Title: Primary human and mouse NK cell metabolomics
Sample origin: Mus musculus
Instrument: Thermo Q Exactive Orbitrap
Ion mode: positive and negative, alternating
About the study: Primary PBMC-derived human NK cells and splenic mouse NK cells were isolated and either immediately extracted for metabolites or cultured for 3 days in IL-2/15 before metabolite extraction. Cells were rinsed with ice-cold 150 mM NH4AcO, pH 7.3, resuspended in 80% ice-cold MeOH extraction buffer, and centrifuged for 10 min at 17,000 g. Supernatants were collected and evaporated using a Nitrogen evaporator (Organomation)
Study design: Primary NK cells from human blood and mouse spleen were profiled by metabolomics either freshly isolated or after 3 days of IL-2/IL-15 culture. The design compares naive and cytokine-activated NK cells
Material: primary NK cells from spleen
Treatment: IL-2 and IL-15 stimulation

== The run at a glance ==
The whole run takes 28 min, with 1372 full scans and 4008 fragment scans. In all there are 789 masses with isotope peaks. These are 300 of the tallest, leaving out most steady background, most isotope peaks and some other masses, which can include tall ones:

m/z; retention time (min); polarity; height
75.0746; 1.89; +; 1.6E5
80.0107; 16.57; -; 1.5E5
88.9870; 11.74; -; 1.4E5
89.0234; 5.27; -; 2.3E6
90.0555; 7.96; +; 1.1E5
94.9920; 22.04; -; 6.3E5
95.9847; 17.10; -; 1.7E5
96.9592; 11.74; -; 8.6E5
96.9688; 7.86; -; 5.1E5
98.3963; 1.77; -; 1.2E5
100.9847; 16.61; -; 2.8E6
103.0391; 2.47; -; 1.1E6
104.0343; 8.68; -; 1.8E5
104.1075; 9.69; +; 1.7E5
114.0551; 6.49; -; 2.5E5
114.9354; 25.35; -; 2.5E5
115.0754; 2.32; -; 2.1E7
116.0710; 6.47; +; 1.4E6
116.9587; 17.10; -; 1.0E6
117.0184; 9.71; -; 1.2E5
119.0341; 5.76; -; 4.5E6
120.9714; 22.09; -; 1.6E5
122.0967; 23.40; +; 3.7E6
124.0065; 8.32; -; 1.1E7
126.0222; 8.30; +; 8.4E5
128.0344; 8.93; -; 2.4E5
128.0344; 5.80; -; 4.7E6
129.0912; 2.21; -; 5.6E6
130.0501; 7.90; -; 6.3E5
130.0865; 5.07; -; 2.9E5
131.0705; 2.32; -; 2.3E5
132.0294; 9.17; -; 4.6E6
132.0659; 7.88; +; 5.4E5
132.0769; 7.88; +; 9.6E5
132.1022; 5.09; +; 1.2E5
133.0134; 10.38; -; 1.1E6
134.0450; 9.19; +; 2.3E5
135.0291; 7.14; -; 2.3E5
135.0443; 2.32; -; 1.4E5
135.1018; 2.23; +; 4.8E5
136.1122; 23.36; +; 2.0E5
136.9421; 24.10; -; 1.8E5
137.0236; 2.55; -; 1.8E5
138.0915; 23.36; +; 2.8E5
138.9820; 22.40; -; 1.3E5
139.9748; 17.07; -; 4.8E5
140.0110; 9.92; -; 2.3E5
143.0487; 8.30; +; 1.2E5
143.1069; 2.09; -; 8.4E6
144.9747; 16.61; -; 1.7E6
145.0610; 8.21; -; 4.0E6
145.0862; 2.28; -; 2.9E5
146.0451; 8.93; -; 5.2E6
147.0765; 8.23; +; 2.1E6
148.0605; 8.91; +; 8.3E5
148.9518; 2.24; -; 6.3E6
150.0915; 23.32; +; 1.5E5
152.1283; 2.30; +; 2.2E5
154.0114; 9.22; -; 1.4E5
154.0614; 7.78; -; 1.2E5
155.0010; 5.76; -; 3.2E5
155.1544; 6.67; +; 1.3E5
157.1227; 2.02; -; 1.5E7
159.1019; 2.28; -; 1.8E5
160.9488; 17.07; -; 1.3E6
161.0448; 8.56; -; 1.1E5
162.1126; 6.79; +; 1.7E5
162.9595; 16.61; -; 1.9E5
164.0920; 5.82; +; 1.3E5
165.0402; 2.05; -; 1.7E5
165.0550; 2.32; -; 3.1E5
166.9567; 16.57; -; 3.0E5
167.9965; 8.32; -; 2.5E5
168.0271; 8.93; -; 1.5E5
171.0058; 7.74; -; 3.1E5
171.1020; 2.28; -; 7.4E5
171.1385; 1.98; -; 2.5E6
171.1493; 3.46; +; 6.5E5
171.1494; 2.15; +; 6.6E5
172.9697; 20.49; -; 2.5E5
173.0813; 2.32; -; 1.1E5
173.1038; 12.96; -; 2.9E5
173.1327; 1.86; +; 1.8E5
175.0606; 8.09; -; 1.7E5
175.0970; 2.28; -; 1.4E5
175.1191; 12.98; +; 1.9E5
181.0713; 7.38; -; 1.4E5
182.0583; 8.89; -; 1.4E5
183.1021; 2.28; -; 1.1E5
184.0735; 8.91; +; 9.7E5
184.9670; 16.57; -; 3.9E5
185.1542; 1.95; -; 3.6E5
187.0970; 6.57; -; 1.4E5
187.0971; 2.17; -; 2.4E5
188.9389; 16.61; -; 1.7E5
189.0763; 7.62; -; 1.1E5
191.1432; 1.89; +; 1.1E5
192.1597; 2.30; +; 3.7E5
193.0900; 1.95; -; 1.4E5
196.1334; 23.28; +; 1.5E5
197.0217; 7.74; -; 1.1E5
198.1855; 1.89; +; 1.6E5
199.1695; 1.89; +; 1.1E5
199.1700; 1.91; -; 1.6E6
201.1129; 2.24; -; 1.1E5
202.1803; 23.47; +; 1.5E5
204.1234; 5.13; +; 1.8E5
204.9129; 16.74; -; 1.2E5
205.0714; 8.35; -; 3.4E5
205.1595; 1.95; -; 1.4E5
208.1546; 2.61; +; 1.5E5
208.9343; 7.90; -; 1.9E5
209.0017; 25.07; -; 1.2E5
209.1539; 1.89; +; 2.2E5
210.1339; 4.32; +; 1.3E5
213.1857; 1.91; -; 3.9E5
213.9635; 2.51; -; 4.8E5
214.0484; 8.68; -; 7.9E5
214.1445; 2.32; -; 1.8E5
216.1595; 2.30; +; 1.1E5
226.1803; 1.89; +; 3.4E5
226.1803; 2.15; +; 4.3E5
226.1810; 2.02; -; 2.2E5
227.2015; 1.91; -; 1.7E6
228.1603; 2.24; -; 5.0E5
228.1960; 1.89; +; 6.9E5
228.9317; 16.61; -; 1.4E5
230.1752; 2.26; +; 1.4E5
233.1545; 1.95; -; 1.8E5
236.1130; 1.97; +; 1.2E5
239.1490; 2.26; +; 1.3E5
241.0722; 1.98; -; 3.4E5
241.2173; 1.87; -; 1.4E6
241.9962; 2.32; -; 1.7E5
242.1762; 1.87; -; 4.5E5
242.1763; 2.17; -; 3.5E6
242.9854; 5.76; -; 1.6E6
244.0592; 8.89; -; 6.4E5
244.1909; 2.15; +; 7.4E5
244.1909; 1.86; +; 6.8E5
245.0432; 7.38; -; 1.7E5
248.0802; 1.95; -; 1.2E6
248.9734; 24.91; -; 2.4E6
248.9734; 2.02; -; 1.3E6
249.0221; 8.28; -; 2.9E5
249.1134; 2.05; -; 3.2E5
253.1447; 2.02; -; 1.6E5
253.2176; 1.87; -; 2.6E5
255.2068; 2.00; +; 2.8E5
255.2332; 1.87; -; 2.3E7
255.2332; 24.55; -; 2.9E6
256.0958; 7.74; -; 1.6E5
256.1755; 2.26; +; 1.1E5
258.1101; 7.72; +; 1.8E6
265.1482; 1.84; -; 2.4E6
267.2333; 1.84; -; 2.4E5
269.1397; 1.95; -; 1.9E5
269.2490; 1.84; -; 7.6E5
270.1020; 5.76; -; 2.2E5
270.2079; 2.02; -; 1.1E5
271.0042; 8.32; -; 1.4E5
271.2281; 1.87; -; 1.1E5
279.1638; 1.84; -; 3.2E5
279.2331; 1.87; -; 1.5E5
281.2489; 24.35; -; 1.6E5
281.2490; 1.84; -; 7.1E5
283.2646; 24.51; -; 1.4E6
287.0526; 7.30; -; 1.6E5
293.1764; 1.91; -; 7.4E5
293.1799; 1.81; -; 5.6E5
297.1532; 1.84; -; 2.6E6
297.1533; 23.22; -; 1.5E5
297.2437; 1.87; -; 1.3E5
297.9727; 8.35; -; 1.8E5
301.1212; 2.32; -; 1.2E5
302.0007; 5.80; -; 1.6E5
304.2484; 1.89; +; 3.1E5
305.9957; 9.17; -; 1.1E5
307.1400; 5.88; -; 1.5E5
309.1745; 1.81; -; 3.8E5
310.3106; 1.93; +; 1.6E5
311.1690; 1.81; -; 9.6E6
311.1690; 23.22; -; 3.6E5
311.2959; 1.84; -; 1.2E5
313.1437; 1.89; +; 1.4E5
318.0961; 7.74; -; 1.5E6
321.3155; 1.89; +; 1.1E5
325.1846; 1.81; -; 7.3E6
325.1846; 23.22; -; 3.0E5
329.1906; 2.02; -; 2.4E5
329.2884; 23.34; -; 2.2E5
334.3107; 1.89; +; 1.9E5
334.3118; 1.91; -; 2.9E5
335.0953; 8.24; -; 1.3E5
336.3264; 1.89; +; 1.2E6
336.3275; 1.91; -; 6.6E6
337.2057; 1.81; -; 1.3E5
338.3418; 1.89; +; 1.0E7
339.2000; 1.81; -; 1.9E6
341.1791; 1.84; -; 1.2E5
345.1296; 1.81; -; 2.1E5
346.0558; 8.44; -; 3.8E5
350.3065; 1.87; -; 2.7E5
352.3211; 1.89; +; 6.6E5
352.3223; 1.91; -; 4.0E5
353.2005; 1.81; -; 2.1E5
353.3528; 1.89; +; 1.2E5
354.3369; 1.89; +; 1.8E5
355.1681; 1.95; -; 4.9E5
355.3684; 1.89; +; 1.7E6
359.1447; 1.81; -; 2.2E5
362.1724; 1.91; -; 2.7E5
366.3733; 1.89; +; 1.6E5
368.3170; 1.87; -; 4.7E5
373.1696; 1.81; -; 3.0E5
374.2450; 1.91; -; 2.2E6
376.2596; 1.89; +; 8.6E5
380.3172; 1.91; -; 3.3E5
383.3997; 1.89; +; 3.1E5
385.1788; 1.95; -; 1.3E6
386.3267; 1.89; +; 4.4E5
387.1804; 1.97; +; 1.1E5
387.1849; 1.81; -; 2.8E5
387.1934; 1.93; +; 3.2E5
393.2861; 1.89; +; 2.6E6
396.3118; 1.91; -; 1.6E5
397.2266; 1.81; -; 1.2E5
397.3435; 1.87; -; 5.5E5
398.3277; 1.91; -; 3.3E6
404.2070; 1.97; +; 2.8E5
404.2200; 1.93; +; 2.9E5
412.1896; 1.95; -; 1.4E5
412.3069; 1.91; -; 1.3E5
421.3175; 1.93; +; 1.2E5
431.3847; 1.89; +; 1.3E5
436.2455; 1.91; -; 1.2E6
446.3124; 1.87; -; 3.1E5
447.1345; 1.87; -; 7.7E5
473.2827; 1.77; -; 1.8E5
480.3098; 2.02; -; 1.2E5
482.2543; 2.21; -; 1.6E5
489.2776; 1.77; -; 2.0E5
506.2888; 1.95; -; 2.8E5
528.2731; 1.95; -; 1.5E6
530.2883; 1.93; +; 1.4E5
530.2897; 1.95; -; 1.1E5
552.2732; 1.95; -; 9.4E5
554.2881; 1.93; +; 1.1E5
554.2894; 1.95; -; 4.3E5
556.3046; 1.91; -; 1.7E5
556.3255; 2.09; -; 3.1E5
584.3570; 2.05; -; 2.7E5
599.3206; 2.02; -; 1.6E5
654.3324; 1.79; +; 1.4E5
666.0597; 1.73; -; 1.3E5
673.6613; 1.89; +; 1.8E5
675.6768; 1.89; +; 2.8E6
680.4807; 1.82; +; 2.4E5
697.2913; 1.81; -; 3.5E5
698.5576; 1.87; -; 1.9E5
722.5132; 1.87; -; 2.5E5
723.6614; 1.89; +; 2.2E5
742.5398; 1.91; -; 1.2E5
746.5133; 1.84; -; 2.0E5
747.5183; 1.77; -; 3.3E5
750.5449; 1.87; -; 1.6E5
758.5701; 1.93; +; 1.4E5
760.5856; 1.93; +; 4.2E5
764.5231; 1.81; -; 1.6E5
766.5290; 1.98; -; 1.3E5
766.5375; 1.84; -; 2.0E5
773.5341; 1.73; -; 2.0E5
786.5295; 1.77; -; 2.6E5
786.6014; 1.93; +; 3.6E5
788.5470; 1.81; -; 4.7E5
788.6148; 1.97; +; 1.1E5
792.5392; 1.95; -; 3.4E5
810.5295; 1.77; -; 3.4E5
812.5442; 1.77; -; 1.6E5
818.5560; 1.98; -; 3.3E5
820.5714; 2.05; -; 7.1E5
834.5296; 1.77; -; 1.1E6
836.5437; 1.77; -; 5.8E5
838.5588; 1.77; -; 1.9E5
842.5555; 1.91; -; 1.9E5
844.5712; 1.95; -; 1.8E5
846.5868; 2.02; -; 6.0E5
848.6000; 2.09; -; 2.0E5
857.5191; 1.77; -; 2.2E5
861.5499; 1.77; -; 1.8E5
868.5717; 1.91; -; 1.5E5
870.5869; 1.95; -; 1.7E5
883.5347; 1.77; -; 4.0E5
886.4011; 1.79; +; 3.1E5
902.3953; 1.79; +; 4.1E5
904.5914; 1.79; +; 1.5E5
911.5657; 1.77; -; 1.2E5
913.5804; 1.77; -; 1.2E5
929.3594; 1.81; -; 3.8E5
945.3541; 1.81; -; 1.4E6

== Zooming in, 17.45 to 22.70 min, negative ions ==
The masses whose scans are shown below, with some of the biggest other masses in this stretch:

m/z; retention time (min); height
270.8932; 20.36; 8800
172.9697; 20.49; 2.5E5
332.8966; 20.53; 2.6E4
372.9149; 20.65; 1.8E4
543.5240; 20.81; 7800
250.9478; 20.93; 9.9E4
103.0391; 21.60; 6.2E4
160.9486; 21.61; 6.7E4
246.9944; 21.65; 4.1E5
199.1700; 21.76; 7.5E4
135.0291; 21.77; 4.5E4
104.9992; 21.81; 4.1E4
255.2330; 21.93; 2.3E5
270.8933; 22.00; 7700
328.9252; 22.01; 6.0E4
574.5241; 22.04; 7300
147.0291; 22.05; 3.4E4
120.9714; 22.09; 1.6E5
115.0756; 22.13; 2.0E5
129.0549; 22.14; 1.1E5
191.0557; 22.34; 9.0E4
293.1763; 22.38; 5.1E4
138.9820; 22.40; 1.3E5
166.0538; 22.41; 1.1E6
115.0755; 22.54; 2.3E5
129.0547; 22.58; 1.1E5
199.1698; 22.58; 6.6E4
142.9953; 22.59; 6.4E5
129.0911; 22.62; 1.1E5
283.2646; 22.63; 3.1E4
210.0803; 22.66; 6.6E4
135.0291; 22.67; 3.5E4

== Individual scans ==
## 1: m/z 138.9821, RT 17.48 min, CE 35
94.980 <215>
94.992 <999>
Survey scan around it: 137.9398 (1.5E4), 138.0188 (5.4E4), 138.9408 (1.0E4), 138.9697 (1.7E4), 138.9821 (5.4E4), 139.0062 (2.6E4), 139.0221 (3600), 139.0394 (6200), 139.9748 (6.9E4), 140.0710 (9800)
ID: Ion formula CH3N2O4S-; adduct and structure open. (p = 0.91)

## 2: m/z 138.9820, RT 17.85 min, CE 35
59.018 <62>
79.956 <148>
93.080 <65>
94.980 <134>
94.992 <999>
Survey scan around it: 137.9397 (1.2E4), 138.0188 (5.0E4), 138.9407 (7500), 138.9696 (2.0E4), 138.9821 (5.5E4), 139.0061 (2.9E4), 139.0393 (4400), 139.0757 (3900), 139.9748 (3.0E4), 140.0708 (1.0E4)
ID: Ion formula CH3N2O4S-; adduct and structure open. (p = 0.91)

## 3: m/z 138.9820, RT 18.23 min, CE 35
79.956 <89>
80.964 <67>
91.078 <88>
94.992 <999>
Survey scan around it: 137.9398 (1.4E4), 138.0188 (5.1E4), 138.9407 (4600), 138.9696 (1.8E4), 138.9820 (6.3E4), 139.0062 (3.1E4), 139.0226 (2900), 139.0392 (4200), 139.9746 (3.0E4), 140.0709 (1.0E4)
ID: Likely formula CH4N2O4S ([M-H]-, ion CH3N2O4S-). (p = 0.85).
Chance of each structure for CH4N2O4S [M-H]-:
- sulfamoylcarbamic acid, NS(=O)(=O)NC(=O)O (in silico), p=14%
- none of these, p=86%
Assigned peaks:
- 80.964 = HO3S- loss of CH2N2O

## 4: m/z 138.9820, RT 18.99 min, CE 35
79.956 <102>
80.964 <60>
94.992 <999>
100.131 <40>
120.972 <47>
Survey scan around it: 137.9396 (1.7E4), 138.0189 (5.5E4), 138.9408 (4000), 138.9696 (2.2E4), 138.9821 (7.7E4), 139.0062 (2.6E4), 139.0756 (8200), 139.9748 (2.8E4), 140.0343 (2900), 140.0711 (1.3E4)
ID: Likely formula CH4N2O4S ([M-H]-, ion CH3N2O4S-). (p = 0.85).
Chance of each structure for CH4N2O4S [M-H]-:
- sulfamoylcarbamic acid, NS(=O)(=O)NC(=O)O (in silico), p=14%
- none of these, p=86%
Assigned peaks:
- 80.964 = HO3S- loss of CH2N2O

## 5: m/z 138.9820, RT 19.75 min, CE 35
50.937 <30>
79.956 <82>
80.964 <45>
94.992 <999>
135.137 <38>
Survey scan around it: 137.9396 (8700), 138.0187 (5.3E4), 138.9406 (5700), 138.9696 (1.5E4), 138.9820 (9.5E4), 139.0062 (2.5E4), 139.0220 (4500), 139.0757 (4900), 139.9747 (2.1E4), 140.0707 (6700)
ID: Likely formula CH4N2O4S ([M-H]-, ion CH3N2O4S-). (p = 0.85).
Chance of each structure for CH4N2O4S [M-H]-:
- sulfamoylcarbamic acid, NS(=O)(=O)NC(=O)O (in silico), p=14%
- none of these, p=86%
Assigned peaks:
- 80.964 = HO3S- loss of CH2N2O

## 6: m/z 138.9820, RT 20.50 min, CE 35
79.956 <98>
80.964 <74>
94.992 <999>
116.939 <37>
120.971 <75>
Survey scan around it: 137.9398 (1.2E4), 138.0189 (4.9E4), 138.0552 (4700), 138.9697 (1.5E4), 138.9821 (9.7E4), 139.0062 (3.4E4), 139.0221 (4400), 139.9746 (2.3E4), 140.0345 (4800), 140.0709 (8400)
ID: Likely formula CH4N2O4S ([M-H]-, ion CH3N2O4S-). (p = 0.85).
Chance of each structure for CH4N2O4S [M-H]-:
- sulfamoylcarbamic acid, NS(=O)(=O)NC(=O)O (in silico), p=14%
- none of these, p=86%
Assigned peaks:
- 80.964 = HO3S- loss of CH2N2O

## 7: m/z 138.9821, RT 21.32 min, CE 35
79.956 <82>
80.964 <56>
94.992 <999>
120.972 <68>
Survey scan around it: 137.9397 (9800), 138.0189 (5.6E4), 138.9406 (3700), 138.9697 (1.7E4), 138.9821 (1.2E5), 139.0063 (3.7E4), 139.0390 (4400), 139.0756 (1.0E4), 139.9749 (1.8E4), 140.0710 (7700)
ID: Likely formula CH4N2O4S ([M-H]-, ion CH3N2O4S-). (p = 0.85).
Chance of each structure for CH4N2O4S [M-H]-:
- sulfamoylcarbamic acid, NS(=O)(=O)NC(=O)O (in silico), p=14%
- none of these, p=86%
Assigned peaks:
- 80.964 = HO3S- loss of CH2N2O

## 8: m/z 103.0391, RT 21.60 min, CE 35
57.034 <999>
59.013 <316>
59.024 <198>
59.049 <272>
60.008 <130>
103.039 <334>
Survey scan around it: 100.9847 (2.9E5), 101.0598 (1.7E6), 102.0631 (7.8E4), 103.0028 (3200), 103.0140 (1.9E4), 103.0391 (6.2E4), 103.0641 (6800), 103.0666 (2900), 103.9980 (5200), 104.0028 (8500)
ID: Precursor loses CO2 to 59.049, CH2O2 to 57.034. Tentative formulas, best first: C4H7O3- 0.64. Assuming C4H7O3-: assigned product ions: 59.049 C3H7O-, 59.013 C2H3O2-, 57.034 C3H5O-. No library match.

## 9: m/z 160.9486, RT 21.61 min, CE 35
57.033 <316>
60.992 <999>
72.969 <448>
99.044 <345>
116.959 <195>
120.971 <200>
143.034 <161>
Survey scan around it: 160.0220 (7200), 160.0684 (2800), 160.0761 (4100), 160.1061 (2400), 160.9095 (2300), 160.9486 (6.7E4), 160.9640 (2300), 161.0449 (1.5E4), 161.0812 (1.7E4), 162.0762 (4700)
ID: Precursor loses CO2 to 116.959. No confident formula. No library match.

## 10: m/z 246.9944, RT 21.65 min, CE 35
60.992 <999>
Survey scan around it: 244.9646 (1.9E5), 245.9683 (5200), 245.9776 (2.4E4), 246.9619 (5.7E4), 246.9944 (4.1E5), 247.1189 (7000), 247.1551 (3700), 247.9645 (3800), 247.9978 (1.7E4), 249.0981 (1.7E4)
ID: Tentative composition C10H9Cl2O3-. (p = 0.54).
Chance of each structure for C10H10Cl2O3 [M-H]-:
- 4-(2,4-Dichlorophenoxy)butanoic acid, O=C(O)CCCOc1ccc(Cl)cc1Cl, p=30%
- none of these, p=70%
Assigned peaks:
- 60.992 = CHO3-

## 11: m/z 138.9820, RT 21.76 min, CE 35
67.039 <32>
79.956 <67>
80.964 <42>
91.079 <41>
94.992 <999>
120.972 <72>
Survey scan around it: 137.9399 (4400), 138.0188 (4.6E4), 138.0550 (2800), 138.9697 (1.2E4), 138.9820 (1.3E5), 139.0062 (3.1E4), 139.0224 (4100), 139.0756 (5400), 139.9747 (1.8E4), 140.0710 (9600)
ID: Likely formula CH4N2O4S ([M-H]-, ion CH3N2O4S-). (p = 0.85).
Chance of each structure for CH4N2O4S [M-H]-:
- sulfamoylcarbamic acid, NS(=O)(=O)NC(=O)O (in silico), p=14%
- none of these, p=86%
Assigned peaks:
- 80.964 = HO3S- loss of CH2N2O

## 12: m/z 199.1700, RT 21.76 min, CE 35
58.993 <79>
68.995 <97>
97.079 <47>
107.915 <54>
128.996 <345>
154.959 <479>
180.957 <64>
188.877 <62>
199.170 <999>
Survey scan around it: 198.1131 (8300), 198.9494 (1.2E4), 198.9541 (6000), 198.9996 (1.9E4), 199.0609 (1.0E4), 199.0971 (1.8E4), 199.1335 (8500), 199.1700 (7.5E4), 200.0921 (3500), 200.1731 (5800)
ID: Ion formula C12H23O2-; adduct and structure open. The spectrum may be mixed.

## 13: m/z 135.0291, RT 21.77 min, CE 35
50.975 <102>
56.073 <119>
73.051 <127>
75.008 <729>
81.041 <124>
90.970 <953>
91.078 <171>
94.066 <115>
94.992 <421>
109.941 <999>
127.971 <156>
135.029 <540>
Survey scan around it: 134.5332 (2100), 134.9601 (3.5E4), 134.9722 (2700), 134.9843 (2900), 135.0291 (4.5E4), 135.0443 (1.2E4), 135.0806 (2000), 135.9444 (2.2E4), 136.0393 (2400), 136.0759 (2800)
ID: Precursor loses C2H4O2 to 75.008. Low-mass fragments fit 75.008 C2H3O3-. No confident formula. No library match. The spectrum may be mixed.

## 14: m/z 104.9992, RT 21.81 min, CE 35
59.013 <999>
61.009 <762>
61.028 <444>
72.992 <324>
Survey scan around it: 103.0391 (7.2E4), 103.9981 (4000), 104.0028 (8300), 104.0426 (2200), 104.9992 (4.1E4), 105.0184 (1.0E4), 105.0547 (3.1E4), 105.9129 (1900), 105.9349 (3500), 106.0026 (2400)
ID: Tentative composition C3H2FO3-. Much of the strong signal is not assigned to this ion. The spectrum may be mixed.

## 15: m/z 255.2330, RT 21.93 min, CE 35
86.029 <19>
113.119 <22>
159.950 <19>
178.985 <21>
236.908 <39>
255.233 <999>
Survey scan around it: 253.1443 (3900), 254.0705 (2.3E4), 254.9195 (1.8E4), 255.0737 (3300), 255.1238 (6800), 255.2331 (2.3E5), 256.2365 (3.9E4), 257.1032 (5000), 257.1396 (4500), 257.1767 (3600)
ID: Tentative composition C16H31O2-.

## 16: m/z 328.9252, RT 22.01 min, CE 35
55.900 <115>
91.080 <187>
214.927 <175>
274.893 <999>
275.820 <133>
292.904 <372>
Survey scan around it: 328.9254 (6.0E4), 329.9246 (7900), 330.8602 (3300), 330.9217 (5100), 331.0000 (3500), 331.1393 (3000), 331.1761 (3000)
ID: Likely inorganic or metal-containing ion. (p = 0.80)

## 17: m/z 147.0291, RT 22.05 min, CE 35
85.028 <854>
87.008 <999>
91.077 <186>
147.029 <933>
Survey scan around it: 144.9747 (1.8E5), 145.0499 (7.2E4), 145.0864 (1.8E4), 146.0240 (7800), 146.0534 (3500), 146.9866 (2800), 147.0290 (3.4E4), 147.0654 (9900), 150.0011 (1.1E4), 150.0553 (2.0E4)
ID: Tentative composition C5H7O5-. (p = 0.54).
Assigned peaks:
- 85.028 = C4H5O2- loss of CH2O3
- 87.008 = C3H3O3- loss of C2H4O2
- 147.029 = C5H7O5- precursor

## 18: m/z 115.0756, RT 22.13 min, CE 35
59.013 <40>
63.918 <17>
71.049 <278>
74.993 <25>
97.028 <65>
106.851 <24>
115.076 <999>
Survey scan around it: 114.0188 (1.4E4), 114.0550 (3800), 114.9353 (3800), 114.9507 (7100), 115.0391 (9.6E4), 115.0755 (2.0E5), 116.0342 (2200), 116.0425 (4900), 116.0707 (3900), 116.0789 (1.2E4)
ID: Precursor loses C4H8 to 59.013. Tentative formulas, best first: C6H11O2- 0.62. Top candidate: [M-H]- of C6H12O2. Assuming C6H11O2-: assigned product ions: 71.049 C4H7O-, 59.013 C2H3O2-. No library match.

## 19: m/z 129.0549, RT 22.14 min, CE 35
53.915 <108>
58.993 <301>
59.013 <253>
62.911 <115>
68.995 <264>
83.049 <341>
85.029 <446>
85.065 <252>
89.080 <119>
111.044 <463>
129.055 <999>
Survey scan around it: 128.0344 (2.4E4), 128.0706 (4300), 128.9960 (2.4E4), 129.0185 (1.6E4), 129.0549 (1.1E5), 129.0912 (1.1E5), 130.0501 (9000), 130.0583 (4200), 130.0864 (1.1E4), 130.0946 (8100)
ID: Tentative composition C6H9O3-. (p = 0.77) The spectrum may be mixed.
Assigned peaks:
- 59.013 = C2H3O2- loss of C4H6O
- 83.049 = C5H7O- loss of CH2O2
- 85.029 = C4H5O2- loss of C2H4O
- 85.065 = C5H9O- loss of CO2
- 111.044 = C6H7O2- loss of H2O
- 129.055 = C6H9O3- precursor

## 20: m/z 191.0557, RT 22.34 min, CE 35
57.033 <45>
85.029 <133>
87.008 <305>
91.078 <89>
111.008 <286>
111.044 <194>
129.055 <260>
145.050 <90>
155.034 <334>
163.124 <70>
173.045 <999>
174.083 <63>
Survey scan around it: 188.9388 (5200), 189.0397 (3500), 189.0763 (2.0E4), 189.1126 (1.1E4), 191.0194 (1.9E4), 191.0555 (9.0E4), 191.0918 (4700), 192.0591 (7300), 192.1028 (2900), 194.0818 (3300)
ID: Tentative composition C7H11O6-. (p = 0.72).
Assigned peaks:
- 57.033 = C3H5O-
- 85.029 = C4H5O2-
- 87.008 = C3H3O3-
- 91.078 = C4H11O2- loss of C3O4
- 111.008 = C5H3O3-
- 111.044 = C6H7O2- loss of CH4O4
- 129.055 = C6H9O3- loss of CH2O3
- 145.050 = C6H9O4- loss of CH2O2
- 155.034 = C7H7O4- loss of 2 H2O
- 173.045 = C7H9O5- loss of H2O

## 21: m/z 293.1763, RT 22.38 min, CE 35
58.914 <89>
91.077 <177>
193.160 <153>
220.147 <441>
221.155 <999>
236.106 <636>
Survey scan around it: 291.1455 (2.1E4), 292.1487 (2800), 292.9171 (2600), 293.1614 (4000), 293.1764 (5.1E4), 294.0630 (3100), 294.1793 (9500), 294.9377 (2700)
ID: [M-H]- of C17H26O4; a weak lead is CC(C)(C)C1=CC(O)(CCC(=O)O)C=C(C(C)(C)C)C1=O or something close to it. (p = 0.51).
Chance of each structure for C17H26O4 [M-H]-:
- CC(C)(C)C1=CC(O)(CCC(=O)O)C=C(C(C)(C)C)C1=O, p=33%
- 2-(3,5-ditert-butyl-4-hydroxyphenoxy)propanoic acid, CC(Oc1cc(C(C)(C)C)c(O)c(C(C)(C)C)c1)C(=O)O, p=10%
- none of these, p=57%
Assigned peaks:
- 91.077 = C4H11O2-
- 193.160 = C13H21O-
- 221.155 = C14H21O2- loss of C3H4O2

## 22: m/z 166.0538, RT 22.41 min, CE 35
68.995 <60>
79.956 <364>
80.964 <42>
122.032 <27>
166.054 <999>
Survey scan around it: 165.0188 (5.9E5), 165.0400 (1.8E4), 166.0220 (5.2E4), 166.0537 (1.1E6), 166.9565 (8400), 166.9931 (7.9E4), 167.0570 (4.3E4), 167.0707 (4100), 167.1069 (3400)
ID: Tentative formulas, best first: C5H12NO3S- 0.56. Top candidate: [M-H]- of C5H13NO3S. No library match.

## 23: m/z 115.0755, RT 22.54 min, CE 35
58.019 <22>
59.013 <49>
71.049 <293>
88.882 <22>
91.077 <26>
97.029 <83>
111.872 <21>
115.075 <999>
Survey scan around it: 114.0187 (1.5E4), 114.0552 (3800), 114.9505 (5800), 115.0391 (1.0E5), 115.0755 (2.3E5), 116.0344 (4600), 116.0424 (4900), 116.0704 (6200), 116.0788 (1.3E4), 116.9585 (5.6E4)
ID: Precursor loses C4H8 to 59.013. Tentative formulas, best first: C6H11O2- 0.64. Top candidate: [M-H]- of C6H12O2. Assuming C6H11O2-: fragment formulas: 71.049 C4H7O-, 59.013 C2H3O2-. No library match.

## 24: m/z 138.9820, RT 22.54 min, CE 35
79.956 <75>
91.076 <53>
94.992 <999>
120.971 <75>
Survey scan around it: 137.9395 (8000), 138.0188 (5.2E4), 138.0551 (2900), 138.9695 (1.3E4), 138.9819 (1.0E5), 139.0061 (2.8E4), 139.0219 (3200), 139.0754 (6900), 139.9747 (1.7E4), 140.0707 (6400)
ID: Likely formula CH4N2O4S ([M-H]-, ion CH3N2O4S-). (p = 0.85).
Chance of each structure for CH4N2O4S [M-H]-:
- sulfamoylcarbamic acid, NS(=O)(=O)NC(=O)O (in silico), p=14%
- none of these, p=86%

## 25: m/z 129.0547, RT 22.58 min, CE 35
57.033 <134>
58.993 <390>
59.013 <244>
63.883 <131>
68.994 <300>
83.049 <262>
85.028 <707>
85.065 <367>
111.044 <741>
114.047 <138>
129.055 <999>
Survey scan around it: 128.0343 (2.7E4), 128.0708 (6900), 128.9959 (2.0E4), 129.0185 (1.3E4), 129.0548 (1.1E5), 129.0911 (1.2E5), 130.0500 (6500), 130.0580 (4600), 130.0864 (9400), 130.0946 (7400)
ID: Tentative composition C6H9O3-. (p = 0.77) The spectrum may be mixed.
Assigned peaks:
- 57.033 = C3H5O- loss of C3H4O2
- 59.013 = C2H3O2- loss of C4H6O
- 83.049 = C5H7O- loss of CH2O2
- 85.028 = C4H5O2- loss of C2H4O
- 85.065 = C5H9O- loss of CO2
- 111.044 = C6H7O2- loss of H2O
- 129.055 = C6H9O3- precursor

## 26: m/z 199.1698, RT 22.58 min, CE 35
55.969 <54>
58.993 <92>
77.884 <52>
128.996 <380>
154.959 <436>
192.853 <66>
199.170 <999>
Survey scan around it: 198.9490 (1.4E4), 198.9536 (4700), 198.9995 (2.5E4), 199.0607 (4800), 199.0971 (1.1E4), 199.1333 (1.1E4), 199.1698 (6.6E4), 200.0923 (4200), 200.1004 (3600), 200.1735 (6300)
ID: Ion formula C12H23O2-; adduct and structure open. The spectrum may be mixed.

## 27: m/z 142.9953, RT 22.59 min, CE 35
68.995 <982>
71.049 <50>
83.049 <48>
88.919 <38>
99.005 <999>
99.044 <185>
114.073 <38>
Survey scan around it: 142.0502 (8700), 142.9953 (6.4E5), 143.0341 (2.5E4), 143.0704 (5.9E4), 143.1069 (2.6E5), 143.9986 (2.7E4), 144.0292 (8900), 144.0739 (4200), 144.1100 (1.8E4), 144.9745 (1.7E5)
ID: Precursor loses CO2 to 99.005, C2H2O3 to 68.995. No confident formula. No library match.

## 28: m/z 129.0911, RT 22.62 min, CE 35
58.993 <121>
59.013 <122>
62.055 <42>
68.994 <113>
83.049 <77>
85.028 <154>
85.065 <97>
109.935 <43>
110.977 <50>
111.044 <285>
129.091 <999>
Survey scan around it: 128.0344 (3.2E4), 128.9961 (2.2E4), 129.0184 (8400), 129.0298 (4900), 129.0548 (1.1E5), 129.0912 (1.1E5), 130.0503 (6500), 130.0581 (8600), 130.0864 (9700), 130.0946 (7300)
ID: Likely formula C7H14O2 ([M-H]-, ion C7H13O2-). The spectrum may be mixed.

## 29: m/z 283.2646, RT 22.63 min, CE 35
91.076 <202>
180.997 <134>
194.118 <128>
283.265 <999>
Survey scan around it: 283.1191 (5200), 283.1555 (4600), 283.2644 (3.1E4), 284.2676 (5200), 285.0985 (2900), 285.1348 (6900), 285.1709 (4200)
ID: Tentative composition C18H35O2-.

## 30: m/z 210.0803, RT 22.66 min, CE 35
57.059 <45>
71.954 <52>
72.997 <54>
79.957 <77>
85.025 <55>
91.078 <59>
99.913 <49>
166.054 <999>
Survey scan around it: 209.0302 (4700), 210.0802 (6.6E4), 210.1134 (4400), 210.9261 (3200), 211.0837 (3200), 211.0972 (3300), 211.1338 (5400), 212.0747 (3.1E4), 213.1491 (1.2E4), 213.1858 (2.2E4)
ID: Tentative formulas, best first: C7H16NO4S- 0.52. Top candidate: [M-H]- of C7H17NO4S. Assuming C7H16NO4S-: peaks explained: 166.054 C5H12NO3S-, 91.078 C4H11O2-. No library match.

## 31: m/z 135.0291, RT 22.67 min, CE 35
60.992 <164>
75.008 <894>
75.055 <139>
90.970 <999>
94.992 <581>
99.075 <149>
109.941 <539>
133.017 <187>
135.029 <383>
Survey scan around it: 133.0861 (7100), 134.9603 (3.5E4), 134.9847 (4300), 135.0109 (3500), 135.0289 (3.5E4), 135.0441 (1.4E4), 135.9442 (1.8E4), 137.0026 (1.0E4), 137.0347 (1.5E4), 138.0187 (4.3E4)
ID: Precursor loses C2H4O2 to 75.008. Low-mass fragments fit 75.008 C2H3O3-. No confident formula. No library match. The spectrum may be mixed.

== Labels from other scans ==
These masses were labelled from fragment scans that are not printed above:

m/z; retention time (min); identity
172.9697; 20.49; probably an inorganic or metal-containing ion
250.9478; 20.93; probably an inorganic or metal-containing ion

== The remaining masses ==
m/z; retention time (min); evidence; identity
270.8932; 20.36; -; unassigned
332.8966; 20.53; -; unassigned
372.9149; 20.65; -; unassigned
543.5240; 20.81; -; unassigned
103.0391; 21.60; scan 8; unassigned
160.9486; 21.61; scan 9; unassigned
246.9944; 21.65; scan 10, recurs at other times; tentatively C10H9Cl2O3- (perhaps background, or a peak's tail)
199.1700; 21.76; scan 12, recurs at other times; probably C12H23O2- (the spectrum may be mixed) (perhaps background, or a peak's tail)
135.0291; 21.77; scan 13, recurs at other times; unassigned (perhaps background, or a peak's tail)
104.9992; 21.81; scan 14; tentatively C3H2FO3- (the spectrum may be mixed)
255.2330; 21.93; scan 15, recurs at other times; tentatively C16H31O2- (perhaps background, or a peak's tail)
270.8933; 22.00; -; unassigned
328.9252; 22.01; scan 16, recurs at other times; probably an inorganic or metal-containing ion (perhaps background, or a peak's tail)
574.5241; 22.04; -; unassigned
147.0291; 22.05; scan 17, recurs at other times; tentatively C5H7O5- (perhaps background, or a peak's tail)
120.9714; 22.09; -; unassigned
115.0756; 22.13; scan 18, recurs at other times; unassigned (perhaps background, or a peak's tail)
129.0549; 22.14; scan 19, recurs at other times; tentatively C6H9O3- (the spectrum may be mixed) (perhaps background, or a peak's tail)
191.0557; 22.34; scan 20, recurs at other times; tentatively C7H11O6- (perhaps background, or a peak's tail)
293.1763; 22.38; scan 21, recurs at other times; tentatively CC(C)(C)C1=CC(O)(CCC(=O)O)C=C(C(C)(C)C)C1=O or an isomer, C17H26O4 [M-H]-, usually a lab contaminant (perhaps background, or a peak's tail)
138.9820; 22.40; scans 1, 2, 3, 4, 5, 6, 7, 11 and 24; probably CH4N2O4S [M-H]-
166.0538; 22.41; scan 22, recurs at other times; unassigned (perhaps background, or a peak's tail)
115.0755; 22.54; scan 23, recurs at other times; unassigned (perhaps background, or a peak's tail)
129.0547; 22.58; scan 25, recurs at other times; tentatively C6H9O3- (the spectrum may be mixed) (perhaps background, or a peak's tail)
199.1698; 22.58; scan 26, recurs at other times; probably C12H23O2- (the spectrum may be mixed) (perhaps background, or a peak's tail)
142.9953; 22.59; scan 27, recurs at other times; unassigned (perhaps background, or a peak's tail)
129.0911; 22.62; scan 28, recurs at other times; probably C7H14O2 [M-H]- (the spectrum may be mixed) (perhaps background, or a peak's tail)
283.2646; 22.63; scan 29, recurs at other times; tentatively C18H35O2- (perhaps background, or a peak's tail)
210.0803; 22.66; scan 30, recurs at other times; unassigned (perhaps background, or a peak's tail)
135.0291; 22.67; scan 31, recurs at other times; unassigned (perhaps background, or a peak's tail)